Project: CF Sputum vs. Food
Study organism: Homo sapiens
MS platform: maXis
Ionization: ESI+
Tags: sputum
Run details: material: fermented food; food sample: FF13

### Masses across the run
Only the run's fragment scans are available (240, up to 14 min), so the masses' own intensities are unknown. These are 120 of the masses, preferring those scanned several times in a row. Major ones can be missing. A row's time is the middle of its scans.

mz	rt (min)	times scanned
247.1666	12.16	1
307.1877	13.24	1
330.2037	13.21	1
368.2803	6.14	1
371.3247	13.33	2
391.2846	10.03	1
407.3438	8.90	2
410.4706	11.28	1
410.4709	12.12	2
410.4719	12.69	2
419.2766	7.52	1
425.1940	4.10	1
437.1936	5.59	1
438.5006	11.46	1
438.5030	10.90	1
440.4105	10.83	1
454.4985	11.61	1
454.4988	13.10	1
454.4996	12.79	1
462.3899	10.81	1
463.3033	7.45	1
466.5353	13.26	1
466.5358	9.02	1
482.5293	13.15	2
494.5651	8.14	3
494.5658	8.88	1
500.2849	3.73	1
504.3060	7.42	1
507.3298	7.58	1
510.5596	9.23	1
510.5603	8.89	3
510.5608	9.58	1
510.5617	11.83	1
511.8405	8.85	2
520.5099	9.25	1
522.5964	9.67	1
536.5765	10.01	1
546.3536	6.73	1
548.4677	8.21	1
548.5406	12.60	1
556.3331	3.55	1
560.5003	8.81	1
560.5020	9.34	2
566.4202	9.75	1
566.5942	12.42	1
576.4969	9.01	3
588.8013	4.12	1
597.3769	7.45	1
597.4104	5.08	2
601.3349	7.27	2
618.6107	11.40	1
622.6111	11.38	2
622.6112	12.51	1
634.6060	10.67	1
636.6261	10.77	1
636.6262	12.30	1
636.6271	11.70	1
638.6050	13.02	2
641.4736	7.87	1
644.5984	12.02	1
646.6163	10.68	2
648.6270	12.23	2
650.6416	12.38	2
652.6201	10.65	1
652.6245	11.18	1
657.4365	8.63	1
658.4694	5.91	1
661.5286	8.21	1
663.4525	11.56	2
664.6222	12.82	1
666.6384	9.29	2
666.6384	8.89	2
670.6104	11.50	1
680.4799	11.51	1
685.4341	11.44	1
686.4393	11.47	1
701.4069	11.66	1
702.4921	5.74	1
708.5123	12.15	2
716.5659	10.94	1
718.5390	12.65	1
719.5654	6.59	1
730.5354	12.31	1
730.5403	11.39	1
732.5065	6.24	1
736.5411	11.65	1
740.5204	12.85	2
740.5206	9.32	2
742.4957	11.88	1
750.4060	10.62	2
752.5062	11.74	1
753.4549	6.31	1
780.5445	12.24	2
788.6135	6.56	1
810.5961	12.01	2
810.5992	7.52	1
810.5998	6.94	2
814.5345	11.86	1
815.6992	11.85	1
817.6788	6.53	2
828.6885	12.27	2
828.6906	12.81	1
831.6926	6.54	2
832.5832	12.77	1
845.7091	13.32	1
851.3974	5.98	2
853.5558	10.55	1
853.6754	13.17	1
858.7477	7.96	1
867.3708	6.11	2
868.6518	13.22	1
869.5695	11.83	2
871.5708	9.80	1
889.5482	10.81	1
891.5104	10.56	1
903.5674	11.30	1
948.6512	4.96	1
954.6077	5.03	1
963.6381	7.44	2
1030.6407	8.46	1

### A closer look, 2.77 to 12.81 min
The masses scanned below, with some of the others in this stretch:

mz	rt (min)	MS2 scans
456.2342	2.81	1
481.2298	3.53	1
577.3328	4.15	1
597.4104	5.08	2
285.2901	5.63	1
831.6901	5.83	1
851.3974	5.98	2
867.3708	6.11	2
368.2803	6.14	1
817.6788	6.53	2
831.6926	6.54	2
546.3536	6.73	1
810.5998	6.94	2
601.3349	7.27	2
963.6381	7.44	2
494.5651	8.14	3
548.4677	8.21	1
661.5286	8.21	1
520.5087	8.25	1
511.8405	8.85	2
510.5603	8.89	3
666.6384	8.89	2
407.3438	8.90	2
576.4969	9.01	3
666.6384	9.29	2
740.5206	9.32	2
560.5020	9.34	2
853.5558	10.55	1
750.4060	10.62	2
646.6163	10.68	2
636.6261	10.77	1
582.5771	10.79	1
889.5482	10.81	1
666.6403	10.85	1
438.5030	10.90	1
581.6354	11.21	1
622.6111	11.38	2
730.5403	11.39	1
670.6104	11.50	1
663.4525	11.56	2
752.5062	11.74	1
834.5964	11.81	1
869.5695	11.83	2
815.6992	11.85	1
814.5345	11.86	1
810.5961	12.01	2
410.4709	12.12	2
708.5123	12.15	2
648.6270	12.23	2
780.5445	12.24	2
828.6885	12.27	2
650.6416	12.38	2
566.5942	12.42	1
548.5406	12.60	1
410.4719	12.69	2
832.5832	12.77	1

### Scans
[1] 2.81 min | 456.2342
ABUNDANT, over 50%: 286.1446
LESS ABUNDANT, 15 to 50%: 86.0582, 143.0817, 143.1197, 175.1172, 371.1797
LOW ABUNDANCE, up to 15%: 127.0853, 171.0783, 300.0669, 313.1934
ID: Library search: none. Formula: undetermined. Low-mass fragments fit 143.0817 C6H11N2O2+.

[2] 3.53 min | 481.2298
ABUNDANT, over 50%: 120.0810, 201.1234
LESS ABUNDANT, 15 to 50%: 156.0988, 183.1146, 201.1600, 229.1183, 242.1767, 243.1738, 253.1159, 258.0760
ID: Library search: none. Formula: undetermined. Low-mass fragments fit 120.0810 C8H10N+.

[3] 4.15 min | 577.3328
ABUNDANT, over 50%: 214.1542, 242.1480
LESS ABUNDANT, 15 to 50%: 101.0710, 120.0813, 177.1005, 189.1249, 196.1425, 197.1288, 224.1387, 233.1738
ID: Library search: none. Formula: undetermined. Low-mass fragments fit 120.0813 C8H10N+, 101.0710 C4H9N2O+.

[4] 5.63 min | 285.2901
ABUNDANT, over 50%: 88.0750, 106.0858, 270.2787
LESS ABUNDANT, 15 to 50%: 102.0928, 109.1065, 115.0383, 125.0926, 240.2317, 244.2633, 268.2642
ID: Best ion formula, uncertain: C17H37N2O+. Some main peaks are unassigned, so the spectrum may be mixed.

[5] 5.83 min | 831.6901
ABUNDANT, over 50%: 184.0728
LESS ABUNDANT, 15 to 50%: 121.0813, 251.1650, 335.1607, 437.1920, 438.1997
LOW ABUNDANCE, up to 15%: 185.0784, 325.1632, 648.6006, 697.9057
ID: Best ion formula, uncertain: C47H96N2O7P+. This scan alone may not settle the call.

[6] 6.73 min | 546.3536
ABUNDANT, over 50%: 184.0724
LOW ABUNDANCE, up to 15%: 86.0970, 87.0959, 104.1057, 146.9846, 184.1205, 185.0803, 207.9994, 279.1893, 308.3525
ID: Best ion formula, uncertain: C28H53NO7P+.
Peak formulas, by exact mass:
185.0803 C9H13O4+
146.9846 C4H4O4P+
86.0970 C5H12N+

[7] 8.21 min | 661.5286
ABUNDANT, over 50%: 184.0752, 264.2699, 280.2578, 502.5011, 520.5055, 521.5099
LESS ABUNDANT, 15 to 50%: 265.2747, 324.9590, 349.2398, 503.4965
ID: Ion formula C36H74N2O6P+; adduct and structure open.
Peak formulas, by exact mass:
502.5011 C34H64NO+
264.2699 C18H34N+

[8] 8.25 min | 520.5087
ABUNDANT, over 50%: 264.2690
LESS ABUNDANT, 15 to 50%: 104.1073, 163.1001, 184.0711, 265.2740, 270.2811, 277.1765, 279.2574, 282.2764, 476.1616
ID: Best ion formula, uncertain: C34H66NO2+.

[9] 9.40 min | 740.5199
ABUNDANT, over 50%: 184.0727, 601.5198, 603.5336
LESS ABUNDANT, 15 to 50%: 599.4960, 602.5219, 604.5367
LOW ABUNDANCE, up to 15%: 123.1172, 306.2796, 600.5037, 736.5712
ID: Best ion formula, uncertain: C41H75NO8P+. This scan alone may not settle the call.
Peak formulas, by exact mass:
603.5336 C39H71O4+
601.5198 C39H69O4+
306.2796 C20H36NO+
123.1172 C9H15+

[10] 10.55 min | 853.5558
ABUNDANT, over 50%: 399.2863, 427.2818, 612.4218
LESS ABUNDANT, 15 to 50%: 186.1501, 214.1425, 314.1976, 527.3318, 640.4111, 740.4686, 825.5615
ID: Best ion formula, uncertain: C44H77N4O12+.
Peak formulas, by exact mass:
825.5615 C43H77N4O11+ (CO lost)
740.4686 C38H66N3O11+
612.4218 C32H58N3O8+
427.2818 C22H39N2O6+
399.2863 C21H39N2O5+
314.1976 C16H28NO5+
186.1501 C10H20NO2+

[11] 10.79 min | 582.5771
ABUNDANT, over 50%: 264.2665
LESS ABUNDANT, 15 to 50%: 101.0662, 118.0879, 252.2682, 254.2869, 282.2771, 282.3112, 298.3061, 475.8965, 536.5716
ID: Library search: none. Formula: undetermined. Neutral losses: CH2O2 to 536.5716.

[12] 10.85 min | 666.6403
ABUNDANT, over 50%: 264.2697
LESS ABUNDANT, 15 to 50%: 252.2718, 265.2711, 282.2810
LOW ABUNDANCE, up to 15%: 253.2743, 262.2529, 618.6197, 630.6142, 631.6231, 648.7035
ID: Probably Cer 42:1;O3, C42H83NO4, as [M+H]+.
Peak formulas, by exact mass:
618.6197 C41H80NO2+ (CH4O2 lost)
282.2810 C18H36NO+
264.2697 C18H34N+
262.2529 C18H32N+

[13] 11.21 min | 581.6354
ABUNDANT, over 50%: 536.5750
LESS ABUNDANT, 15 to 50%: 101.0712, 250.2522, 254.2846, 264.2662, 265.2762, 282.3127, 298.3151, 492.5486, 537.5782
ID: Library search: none. Tentative formulas, best first: C38H81N2O+, score 0.29. Low-mass fragments fit 101.0712 C4H9N2O+.

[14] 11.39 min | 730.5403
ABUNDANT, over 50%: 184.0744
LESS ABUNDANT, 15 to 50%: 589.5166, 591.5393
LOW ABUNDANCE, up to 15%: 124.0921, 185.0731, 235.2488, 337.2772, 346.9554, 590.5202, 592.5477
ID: Best ion formula, uncertain: C40H77NO8P+.
Peak formulas, by exact mass:
337.2772 C24H35N+•

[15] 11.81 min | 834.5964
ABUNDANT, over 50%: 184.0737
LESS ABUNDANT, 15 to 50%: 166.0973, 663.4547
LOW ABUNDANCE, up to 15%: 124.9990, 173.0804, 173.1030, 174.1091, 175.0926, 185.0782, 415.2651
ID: Probably PC 40:6, C48H84NO8P, as [M+H]+. This scan alone may not settle the call.
Peak formulas, by exact mass:
415.2651 C29H35O2+
173.0804 C8H13O4+

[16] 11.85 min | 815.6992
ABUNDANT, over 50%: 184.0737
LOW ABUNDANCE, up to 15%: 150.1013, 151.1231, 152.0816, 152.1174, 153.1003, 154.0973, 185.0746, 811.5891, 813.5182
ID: Lipid: SM 42:1;O2 (C47H95N2O6P, [M+H]+).
Peak formulas, by exact mass:
151.1231 C9H15N2+

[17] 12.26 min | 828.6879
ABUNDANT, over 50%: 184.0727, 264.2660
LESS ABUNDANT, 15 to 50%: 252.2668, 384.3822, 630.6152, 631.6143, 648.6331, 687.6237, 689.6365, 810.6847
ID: Level 3: PC O-40:2 | C48H94NO7P | [M+H]+.
Peak formulas, by exact mass:
631.6143 C39H84O3P+

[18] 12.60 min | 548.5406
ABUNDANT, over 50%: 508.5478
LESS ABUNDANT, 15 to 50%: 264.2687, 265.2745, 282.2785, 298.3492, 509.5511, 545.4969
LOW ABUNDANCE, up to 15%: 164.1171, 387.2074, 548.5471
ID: Cer 18:1;O2/18:0, C36H71NO3, [M+H-H2O]+; ceramide by its class-specific fragments.
Peak formulas, by exact mass:
548.5471 C36H70NO2+ precursor
282.2785 C18H36NO+
264.2687 C18H34N+

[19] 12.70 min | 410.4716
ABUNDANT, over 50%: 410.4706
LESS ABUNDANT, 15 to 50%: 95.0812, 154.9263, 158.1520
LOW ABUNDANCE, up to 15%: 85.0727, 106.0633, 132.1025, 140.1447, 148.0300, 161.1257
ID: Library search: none. Formula: undetermined. Low-mass fragments fit 132.1025 C6H14NO2+.

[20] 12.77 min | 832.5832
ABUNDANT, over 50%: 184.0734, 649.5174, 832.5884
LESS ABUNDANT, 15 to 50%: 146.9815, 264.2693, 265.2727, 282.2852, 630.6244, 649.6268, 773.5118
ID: Best ion formula, uncertain: C46H84NNaO8P+.

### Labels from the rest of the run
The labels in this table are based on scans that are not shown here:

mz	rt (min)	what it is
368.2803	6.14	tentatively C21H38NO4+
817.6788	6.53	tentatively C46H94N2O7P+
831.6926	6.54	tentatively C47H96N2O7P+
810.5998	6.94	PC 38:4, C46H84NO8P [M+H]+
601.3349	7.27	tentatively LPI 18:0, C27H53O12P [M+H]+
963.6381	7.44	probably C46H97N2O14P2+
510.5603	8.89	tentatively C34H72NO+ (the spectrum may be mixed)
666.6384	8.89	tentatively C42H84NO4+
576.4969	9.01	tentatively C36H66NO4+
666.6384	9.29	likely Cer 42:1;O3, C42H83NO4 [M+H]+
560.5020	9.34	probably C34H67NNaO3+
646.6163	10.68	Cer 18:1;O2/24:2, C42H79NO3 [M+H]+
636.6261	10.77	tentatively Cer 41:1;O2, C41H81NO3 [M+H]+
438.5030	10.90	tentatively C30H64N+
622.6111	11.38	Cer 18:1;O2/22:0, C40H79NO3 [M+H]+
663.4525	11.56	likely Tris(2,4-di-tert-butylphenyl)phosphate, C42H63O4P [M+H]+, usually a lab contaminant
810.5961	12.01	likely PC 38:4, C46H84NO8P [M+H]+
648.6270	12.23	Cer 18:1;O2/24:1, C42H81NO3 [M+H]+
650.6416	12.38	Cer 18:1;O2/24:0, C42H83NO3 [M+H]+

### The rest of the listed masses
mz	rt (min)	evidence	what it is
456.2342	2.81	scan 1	not assigned
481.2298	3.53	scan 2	not assigned
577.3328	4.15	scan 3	not assigned
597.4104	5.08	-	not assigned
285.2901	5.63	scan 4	tentatively C17H37N2O+ (the spectrum may be mixed)
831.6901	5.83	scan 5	tentatively C47H96N2O7P+
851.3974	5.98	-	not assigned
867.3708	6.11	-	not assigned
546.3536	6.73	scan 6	tentatively C28H53NO7P+
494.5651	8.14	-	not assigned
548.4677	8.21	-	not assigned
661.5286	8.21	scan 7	C36H74N2O6P+
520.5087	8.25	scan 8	tentatively C34H66NO2+
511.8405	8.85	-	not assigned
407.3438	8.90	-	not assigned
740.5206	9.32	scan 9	tentatively C41H75NO8P+
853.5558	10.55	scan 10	tentatively C44H77N4O12+
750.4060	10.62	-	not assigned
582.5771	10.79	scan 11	not assigned
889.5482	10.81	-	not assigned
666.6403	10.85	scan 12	likely Cer 42:1;O3, C42H83NO4 [M+H]+
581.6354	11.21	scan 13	not assigned
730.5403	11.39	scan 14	tentatively C40H77NO8P+
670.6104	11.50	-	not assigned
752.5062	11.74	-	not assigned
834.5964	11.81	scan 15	likely PC 40:6, C48H84NO8P [M+H]+
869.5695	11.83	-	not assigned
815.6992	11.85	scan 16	SM 42:1;O2, C47H95N2O6P [M+H]+
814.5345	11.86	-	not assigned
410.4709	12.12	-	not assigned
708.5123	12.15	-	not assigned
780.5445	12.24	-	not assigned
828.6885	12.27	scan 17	PC O-40:2, C48H94NO7P [M+H]+
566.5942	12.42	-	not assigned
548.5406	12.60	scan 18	Cer 18:1;O2/18:0, C36H71NO3 [M+H-H2O]+
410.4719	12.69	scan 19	not assigned
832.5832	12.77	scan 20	tentatively C46H84NNaO8P+